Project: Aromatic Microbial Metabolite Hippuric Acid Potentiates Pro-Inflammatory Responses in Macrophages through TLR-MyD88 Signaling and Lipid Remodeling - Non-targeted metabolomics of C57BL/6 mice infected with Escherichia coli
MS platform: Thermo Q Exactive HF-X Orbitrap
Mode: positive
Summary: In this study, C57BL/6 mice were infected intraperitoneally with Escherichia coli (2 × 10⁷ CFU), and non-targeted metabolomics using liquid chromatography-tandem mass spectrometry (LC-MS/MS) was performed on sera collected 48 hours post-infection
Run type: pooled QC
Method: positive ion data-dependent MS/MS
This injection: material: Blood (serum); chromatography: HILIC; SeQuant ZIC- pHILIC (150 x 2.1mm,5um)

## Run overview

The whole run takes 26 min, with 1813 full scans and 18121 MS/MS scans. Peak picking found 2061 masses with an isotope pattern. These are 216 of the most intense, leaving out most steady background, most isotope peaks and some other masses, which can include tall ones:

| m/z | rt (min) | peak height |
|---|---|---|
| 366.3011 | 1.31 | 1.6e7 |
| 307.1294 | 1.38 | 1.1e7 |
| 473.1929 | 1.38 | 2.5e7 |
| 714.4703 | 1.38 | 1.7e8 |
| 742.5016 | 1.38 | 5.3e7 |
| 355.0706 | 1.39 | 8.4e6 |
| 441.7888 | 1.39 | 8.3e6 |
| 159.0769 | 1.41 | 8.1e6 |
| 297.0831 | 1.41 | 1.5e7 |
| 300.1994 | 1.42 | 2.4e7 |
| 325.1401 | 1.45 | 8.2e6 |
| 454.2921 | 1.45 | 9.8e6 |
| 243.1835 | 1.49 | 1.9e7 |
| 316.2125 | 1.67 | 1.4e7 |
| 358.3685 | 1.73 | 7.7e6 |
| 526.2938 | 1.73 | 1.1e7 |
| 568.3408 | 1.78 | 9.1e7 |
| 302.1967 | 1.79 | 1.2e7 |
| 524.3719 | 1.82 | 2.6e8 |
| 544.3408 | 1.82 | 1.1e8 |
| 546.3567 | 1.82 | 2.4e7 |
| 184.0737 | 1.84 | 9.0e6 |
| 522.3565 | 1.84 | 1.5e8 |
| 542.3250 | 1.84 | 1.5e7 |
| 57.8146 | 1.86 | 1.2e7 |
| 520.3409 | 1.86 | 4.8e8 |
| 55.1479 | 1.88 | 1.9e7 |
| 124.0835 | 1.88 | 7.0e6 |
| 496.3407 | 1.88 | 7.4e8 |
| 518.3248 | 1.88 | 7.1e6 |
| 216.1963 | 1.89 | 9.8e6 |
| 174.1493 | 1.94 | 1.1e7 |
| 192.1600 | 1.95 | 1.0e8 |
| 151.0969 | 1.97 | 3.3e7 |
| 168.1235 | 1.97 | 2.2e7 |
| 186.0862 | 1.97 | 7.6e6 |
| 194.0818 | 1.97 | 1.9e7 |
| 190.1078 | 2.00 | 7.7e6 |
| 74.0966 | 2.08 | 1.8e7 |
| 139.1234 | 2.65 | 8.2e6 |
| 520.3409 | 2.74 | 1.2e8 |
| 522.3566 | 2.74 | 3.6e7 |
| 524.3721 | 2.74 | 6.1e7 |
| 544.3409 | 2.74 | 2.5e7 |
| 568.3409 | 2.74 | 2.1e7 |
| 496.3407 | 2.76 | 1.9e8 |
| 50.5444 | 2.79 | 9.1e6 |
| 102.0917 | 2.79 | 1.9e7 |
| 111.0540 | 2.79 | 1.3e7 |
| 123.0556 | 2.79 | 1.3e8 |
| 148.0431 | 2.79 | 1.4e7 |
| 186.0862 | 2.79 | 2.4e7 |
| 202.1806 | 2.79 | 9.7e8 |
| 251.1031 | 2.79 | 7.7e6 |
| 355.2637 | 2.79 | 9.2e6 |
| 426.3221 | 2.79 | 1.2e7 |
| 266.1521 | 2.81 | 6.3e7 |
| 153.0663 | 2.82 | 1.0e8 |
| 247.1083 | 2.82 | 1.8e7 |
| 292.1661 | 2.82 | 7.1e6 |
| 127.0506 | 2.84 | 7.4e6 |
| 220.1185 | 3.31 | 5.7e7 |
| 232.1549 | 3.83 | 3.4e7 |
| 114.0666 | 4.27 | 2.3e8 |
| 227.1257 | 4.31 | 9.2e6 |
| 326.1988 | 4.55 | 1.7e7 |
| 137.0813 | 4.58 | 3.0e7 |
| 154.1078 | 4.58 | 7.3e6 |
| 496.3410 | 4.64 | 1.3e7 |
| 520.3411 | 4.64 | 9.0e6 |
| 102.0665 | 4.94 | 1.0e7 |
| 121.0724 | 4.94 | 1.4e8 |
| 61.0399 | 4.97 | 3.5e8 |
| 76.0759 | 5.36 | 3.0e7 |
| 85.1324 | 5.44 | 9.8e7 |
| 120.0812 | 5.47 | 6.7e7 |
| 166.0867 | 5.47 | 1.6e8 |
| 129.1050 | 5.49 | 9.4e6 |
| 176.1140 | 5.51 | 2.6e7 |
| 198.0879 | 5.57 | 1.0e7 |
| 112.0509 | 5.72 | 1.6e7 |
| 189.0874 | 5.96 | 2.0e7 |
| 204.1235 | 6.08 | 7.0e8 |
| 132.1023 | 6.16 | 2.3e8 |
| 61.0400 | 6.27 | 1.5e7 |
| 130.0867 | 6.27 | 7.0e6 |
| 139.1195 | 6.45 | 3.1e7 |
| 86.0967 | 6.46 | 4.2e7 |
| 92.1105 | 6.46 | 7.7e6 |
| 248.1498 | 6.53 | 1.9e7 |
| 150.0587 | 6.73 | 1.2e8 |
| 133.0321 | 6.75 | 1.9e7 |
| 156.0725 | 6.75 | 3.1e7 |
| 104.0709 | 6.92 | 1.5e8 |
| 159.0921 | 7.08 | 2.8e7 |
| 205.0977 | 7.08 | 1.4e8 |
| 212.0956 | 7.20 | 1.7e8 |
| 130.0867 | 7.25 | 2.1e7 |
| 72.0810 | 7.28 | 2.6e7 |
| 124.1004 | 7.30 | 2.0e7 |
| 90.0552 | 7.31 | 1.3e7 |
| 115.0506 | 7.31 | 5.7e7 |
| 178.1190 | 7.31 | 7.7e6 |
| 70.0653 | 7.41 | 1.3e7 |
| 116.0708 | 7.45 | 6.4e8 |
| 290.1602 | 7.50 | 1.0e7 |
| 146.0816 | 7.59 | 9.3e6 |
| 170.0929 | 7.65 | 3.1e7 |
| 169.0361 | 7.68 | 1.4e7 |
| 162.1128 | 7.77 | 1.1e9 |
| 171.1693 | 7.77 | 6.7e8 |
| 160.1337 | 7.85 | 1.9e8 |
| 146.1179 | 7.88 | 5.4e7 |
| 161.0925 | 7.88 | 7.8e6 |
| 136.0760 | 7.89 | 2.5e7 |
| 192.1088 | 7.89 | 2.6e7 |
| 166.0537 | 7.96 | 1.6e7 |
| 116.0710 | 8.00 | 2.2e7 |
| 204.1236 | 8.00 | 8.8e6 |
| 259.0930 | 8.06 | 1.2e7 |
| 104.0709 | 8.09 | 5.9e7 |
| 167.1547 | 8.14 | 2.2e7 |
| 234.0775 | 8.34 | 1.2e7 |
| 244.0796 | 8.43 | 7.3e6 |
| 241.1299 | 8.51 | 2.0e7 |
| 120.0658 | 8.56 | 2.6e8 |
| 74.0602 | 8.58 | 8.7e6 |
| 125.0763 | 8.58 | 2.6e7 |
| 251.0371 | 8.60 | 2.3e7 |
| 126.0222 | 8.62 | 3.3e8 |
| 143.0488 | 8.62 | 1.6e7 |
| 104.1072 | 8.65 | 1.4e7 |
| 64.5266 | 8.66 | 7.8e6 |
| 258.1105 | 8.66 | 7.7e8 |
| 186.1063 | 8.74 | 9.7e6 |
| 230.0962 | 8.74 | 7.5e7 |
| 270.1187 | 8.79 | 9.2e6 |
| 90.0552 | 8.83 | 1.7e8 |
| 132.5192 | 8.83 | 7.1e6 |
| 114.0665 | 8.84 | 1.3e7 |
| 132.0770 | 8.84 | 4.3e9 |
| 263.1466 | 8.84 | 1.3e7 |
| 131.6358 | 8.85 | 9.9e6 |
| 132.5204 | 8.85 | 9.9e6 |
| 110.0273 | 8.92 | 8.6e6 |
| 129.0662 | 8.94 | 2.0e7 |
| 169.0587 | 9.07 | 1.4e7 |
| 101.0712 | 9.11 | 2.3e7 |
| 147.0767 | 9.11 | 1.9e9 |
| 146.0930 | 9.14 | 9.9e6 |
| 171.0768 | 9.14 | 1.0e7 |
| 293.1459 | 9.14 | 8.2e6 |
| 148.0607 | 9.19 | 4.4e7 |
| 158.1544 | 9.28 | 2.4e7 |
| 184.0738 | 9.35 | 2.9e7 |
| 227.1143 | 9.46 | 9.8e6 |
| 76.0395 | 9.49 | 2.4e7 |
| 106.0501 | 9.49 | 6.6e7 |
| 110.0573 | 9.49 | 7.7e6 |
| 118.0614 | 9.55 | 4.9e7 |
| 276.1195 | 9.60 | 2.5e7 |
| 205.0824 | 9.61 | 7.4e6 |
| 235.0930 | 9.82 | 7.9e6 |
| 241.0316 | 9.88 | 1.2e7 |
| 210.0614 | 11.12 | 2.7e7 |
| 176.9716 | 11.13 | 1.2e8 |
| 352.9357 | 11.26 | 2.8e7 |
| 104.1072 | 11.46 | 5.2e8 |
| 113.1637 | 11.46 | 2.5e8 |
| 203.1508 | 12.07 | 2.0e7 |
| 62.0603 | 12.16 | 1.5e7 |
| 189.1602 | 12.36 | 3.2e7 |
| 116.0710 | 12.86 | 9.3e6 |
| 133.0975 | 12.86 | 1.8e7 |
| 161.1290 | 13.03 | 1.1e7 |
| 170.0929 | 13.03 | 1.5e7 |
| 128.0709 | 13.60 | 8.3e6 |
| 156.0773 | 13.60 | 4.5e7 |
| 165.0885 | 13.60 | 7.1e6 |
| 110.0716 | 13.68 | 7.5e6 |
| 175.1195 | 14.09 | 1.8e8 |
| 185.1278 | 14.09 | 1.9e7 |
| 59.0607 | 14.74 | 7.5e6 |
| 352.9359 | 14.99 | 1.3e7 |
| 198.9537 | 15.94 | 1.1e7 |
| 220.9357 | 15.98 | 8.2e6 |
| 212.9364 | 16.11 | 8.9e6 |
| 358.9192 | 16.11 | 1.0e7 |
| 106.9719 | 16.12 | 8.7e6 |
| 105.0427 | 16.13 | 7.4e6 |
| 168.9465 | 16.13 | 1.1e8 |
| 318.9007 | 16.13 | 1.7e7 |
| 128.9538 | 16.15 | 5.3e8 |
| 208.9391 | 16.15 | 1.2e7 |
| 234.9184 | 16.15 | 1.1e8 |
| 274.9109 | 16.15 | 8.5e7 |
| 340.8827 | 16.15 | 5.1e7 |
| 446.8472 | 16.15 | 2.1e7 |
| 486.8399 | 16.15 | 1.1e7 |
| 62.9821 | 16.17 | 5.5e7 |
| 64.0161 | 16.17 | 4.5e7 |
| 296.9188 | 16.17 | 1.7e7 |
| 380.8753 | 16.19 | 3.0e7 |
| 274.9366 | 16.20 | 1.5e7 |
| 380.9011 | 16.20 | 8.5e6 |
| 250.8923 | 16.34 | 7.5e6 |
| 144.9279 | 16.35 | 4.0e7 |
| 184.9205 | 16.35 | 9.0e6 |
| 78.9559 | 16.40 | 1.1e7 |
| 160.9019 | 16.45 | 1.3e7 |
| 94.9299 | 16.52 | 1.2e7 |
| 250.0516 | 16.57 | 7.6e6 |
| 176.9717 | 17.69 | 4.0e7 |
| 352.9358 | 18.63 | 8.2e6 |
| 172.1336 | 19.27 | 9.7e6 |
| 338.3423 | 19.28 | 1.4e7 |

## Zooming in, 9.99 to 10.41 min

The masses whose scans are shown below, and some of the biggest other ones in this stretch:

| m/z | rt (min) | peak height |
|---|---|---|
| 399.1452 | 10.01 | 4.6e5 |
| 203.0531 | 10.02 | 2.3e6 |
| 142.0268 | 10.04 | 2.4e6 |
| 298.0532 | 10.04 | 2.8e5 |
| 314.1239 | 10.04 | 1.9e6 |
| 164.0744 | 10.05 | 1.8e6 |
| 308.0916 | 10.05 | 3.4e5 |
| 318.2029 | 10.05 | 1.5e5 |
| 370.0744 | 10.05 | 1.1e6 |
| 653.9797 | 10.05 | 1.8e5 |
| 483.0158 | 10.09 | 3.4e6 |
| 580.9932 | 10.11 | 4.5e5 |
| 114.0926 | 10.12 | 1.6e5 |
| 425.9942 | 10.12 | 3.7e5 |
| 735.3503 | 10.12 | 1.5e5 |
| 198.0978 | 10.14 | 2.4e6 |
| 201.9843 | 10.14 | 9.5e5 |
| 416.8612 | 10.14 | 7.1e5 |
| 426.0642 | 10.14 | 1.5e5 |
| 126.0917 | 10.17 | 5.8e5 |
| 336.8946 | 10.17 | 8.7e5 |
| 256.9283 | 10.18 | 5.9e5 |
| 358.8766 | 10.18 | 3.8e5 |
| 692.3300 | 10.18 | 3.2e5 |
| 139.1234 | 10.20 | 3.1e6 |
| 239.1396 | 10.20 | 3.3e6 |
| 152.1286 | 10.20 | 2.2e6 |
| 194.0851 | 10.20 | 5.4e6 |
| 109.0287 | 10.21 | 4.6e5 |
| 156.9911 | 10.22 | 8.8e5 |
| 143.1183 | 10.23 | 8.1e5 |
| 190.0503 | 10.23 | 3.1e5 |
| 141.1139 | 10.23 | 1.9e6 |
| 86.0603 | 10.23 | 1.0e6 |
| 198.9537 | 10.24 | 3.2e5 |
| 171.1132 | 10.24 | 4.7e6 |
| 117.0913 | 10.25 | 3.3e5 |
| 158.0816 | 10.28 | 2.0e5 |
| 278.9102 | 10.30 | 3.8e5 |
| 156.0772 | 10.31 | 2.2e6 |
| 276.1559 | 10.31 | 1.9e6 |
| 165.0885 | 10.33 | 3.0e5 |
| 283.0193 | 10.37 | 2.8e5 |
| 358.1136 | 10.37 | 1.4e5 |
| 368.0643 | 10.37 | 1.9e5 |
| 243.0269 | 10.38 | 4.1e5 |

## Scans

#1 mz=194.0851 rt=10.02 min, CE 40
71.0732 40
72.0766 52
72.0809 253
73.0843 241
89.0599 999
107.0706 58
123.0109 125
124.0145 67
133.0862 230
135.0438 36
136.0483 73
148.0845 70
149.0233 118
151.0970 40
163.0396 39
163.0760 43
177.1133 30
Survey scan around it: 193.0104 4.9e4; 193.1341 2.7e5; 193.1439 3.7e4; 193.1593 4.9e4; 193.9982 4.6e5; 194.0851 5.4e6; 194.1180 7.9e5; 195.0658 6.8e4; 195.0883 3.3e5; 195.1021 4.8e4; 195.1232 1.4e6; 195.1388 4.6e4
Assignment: Tentative composition C7H16NO3S+.
Peaks:
  m/z 133.0862 C6H13O3+
  m/z 123.0109 C3H7O3S+
  m/z 107.0706 C4H11O3+
  m/z 89.0599 C4H9O2+
  m/z 72.0809 C4H10N+

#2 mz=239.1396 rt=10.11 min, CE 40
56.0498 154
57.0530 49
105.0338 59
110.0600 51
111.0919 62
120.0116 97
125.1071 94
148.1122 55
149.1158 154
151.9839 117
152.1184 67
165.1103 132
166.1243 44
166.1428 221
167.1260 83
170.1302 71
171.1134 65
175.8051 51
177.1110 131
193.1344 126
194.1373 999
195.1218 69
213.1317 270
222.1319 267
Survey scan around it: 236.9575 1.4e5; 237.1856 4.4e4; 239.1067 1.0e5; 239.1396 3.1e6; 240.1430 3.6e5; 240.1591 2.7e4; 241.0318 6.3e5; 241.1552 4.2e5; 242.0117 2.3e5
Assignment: Tentative composition C12H19N2O3+. This ion alone may not settle the call. Much of the strong signal is not assigned to this ion.

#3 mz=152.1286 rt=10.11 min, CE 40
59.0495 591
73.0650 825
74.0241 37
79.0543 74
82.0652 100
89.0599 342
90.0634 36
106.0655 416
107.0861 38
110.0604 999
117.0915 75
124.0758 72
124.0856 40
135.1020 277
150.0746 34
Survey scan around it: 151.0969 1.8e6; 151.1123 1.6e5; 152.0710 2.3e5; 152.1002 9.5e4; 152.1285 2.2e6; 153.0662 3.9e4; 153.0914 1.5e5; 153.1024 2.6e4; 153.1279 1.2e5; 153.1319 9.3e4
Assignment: Composition C6H18NO3+; not identified further. Likely class: Organooxygen compounds.
Peaks:
  m/z 135.1020 C6H15O3+
  m/z 117.0915 C6H13O2+
  m/z 89.0599 C4H9O2+
  m/z 73.0650 C4H9O+
  m/z 59.0495 C3H7O+

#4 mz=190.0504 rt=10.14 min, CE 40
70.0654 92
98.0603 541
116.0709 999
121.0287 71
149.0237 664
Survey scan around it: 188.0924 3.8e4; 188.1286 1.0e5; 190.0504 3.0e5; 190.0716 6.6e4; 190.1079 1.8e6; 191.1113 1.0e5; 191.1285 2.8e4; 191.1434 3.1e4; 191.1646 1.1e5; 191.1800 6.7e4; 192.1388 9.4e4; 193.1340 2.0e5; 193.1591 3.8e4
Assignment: Tentative composition C10H8NO3+. The spectrum may be mixed.

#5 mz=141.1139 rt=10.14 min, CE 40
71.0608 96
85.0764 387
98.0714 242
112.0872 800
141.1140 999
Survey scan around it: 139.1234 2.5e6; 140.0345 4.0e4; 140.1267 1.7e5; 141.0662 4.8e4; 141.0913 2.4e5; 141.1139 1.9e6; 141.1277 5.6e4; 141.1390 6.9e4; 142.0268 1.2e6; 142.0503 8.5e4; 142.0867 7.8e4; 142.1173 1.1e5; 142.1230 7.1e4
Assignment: Likely Methenamine, C1N2CN3CN1CN(C2)C3 or a close isomer (C6H12N4, [M+H]+). Likely class: Diazinanes.
Peaks:
  m/z 141.1140 C6H13N4+ precursor
  m/z 112.0872 C5H10N3+
  m/z 98.0714 C4H8N3+
  m/z 85.0764 C4H9N2+
  m/z 71.0608 C3H7N2+
Structure candidates for C6H12N4 [M+H]+, most likely first:
  Methenamine, C1N2CN3CN1CN(C2)C3, p=0.45
  other, p=0.55

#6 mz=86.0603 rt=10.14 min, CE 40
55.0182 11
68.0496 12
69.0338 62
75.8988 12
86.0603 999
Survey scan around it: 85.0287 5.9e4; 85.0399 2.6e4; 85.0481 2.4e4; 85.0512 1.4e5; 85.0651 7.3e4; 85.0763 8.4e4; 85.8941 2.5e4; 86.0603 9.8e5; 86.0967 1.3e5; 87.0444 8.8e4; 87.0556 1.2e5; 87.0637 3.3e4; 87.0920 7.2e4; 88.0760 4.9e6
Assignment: Likely formula C4H7NO ([M+H]+, ion C4H8NO+).
Peaks:
  m/z 86.0603 C4H8NO+ precursor
  m/z 69.0338 C4H5O+
  m/z 68.0496 C4H6N+
  m/z 55.0182 C3H3O+

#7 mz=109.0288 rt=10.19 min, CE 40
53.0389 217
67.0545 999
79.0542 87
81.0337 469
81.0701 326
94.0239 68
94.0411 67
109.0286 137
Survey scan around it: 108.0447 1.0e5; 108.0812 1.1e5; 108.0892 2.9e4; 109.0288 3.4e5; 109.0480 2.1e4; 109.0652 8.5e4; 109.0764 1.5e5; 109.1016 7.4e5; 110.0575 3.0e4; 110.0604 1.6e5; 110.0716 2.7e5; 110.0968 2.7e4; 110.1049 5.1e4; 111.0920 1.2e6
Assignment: Composition C6H5O2+; not identified further. The spectrum may be mixed.

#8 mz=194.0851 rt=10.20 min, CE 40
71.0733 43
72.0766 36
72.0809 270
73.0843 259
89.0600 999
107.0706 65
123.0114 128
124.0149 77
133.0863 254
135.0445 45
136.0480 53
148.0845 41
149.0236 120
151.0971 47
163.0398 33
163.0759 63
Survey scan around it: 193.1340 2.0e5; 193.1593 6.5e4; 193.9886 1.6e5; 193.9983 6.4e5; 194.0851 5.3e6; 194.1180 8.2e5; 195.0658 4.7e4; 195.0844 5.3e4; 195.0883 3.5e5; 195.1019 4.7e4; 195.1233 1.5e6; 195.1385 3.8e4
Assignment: Tentative composition C7H16NO3S+.
Peaks:
  m/z 133.0863 C6H13O3+
  m/z 123.0114 C3H7O3S+
  m/z 107.0706 C4H11O3+
  m/z 89.0600 C4H9O2+
  m/z 72.0809 C4H10N+

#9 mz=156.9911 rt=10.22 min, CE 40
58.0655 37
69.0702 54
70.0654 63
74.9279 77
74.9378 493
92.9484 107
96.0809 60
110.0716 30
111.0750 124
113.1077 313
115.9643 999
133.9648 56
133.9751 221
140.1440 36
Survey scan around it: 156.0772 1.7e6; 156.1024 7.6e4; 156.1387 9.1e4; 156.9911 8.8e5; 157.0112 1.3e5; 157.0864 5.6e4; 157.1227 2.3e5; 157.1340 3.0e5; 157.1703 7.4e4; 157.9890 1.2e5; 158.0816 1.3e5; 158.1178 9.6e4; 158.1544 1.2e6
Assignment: Reads as inorganic or metal-containing ion. This scan alone may not settle the call. The spectrum may be mixed.

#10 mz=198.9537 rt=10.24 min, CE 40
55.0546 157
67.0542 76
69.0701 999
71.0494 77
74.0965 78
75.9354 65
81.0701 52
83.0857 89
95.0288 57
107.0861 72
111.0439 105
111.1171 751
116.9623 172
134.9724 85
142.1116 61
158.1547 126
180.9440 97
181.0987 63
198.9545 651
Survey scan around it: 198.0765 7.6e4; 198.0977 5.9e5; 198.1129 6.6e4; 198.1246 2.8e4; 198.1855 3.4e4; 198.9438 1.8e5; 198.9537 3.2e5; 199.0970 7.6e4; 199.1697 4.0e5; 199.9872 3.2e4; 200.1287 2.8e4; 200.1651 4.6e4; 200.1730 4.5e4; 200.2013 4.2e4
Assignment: Composition CH6NaO6P2+; not identified further. This ion alone may not settle the call. Much of the strong signal is not assigned to this ion. The spectrum may be mixed.

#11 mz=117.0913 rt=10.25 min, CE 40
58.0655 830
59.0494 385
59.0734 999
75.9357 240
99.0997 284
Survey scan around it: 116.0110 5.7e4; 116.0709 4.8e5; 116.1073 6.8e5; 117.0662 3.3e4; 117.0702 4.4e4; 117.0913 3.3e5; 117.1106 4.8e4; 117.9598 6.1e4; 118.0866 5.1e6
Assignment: Tentative composition C6H13O2+. Possibly formed in the source. Much of the strong signal is not assigned to this ion.

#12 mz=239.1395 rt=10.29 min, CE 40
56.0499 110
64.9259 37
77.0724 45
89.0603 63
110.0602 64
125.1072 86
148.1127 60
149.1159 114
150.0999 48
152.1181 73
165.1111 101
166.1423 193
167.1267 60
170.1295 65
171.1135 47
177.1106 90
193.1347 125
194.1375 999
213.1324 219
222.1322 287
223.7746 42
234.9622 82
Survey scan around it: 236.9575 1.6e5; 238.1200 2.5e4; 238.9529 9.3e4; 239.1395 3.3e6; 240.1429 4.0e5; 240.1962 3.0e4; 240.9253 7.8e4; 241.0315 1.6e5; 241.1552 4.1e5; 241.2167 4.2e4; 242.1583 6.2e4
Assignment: Composition C12H19N2O3+; not identified further. This ion alone may not settle the call. Much of the strong signal is not assigned to this ion.

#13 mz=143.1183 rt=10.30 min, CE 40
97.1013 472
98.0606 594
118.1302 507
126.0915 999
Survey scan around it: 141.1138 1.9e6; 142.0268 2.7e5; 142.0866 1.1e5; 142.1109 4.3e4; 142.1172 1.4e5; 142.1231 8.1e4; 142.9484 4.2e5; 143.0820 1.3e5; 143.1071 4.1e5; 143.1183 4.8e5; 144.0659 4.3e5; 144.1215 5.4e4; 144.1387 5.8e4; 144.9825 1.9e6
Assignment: Composition C7H15N2O+; not identified further.
Peaks:
  m/z 126.0915 C7H12NO+
  m/z 98.0606 C5H8NO+

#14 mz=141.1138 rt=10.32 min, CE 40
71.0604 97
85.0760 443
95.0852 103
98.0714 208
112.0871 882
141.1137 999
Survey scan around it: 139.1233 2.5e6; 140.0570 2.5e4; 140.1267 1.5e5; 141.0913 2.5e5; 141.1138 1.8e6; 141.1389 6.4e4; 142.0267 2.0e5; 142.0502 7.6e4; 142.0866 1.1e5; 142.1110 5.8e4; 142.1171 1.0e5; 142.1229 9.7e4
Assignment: Likely Methenamine, C1N2CN3CN1CN(C2)C3 or a close isomer (C6H12N4, [M+H]+).
Peaks:
  m/z 141.1137 C6H13N4+ precursor
  m/z 112.0871 C5H10N3+
  m/z 98.0714 C4H8N3+
  m/z 85.0760 C4H9N2+
  m/z 71.0604 C3H7N2+
Structure candidates for C6H12N4 [M+H]+, most likely first:
  Methenamine, C1N2CN3CN1CN(C2)C3, p=0.37
  1,3,5,7-tetrazatricyclo[5.1.1.13,5]decane, C1N2CN1CN1CN(C1)C2, p=0.09
  1,2,3,4,5,6,7,8-octahydropyrazino[2,3-b]pyrazine, C1CNC2=C(N1)NCCN2, p=0.03
  other, p=0.51

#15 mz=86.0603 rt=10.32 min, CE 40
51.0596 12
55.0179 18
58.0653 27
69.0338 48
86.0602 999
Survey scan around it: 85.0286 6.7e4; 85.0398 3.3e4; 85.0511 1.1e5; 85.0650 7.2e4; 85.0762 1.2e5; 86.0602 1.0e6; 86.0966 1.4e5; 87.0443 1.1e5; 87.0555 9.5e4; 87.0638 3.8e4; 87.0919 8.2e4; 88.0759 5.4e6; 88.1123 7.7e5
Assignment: Composition C4H8NO+; not identified further.
Peaks:
  m/z 86.0602 C4H8NO+ precursor
  m/z 69.0338 C4H5O+
  m/z 58.0653 C3H8N+
  m/z 55.0179 C3H3O+

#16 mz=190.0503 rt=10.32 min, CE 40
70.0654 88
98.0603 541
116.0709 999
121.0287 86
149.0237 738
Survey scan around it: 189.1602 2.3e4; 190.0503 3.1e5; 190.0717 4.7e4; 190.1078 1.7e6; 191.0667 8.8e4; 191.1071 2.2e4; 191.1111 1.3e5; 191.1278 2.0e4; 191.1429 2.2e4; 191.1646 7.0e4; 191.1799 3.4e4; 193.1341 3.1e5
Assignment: Tentative composition C10H8NO3+. The spectrum may be mixed.

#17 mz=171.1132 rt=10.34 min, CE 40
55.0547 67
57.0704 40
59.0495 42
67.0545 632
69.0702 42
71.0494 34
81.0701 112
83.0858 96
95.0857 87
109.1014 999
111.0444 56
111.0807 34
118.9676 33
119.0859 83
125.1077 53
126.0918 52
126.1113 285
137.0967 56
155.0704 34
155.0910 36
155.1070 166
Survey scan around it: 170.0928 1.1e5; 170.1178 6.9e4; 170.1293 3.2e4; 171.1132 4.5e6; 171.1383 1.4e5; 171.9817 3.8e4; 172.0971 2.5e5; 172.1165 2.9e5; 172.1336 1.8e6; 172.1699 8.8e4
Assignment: Composition C8H15N2O2+; not identified further.

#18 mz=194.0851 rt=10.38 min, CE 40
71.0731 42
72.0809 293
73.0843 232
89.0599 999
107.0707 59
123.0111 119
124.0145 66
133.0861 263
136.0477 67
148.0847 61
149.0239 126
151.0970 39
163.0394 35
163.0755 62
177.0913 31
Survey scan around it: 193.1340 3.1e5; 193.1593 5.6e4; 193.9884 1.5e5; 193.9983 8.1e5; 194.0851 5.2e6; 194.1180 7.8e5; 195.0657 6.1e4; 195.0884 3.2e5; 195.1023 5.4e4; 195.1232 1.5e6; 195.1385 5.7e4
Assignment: Tentative composition C7H16NO3S+.
Peaks:
  m/z 133.0861 C6H13O3+
  m/z 123.0111 C3H7O3S+
  m/z 107.0707 C4H11O3+
  m/z 89.0599 C4H9O2+
  m/z 72.0809 C4H10N+

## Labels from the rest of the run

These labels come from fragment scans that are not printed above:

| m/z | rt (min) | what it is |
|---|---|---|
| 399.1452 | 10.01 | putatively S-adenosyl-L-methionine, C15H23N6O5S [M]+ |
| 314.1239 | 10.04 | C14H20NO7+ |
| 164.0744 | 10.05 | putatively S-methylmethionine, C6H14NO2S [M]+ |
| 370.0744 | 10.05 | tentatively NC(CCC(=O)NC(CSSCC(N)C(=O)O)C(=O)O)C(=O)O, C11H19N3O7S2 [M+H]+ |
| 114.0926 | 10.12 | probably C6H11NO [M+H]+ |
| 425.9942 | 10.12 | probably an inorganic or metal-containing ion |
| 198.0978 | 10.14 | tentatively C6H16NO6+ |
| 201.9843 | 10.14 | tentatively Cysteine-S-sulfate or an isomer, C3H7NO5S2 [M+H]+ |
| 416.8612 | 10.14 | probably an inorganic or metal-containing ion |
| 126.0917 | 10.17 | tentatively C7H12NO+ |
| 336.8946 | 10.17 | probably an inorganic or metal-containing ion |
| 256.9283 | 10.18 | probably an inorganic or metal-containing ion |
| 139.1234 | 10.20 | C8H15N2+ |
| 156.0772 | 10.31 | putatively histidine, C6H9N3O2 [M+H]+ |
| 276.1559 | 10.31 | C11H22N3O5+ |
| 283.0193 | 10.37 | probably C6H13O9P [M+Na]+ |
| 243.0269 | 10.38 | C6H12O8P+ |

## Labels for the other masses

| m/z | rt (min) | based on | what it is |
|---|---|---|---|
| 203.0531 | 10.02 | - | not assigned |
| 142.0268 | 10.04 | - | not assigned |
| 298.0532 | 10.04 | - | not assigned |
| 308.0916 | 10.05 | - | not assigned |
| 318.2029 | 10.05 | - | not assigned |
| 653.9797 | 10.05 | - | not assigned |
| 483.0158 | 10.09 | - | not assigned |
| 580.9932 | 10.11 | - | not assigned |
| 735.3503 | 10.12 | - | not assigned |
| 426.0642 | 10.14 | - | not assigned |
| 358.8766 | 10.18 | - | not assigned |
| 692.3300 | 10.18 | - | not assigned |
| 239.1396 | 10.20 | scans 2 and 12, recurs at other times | tentatively C12H19N2O3+ (the spectrum may be mixed) (perhaps background, or a peak's tail) |
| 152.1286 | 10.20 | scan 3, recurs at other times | C6H18NO3+ (perhaps background, or a peak's tail) |
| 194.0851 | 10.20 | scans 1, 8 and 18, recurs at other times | tentatively C7H16NO3S+ (perhaps background, or a peak's tail) |
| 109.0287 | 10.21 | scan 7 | probably C6H5O2+ (the spectrum may be mixed) |
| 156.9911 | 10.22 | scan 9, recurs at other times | probably an inorganic or metal-containing ion (perhaps background, or a peak's tail) |
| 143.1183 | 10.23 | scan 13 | C7H15N2O+ |
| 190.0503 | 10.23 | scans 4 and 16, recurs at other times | tentatively C10H8NO3+ (the spectrum may be mixed) (perhaps background, or a peak's tail) |
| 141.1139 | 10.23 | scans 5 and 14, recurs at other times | likely Methenamine or an isomer, C6H12N4 [M+H]+, usually a lab contaminant (perhaps background, or a peak's tail) |
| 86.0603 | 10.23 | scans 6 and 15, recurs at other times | probably C4H7NO [M+H]+ (perhaps background, or a peak's tail) |
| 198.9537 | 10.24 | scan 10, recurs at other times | probably CH6NaO6P2+ (the spectrum may be mixed) (perhaps background, or a peak's tail) |
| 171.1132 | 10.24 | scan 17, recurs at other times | probably C8H15N2O2+ (perhaps background, or a peak's tail) |
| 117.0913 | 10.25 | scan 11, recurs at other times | tentatively C6H13O2+ (the spectrum may be mixed) (perhaps background, or a peak's tail) |
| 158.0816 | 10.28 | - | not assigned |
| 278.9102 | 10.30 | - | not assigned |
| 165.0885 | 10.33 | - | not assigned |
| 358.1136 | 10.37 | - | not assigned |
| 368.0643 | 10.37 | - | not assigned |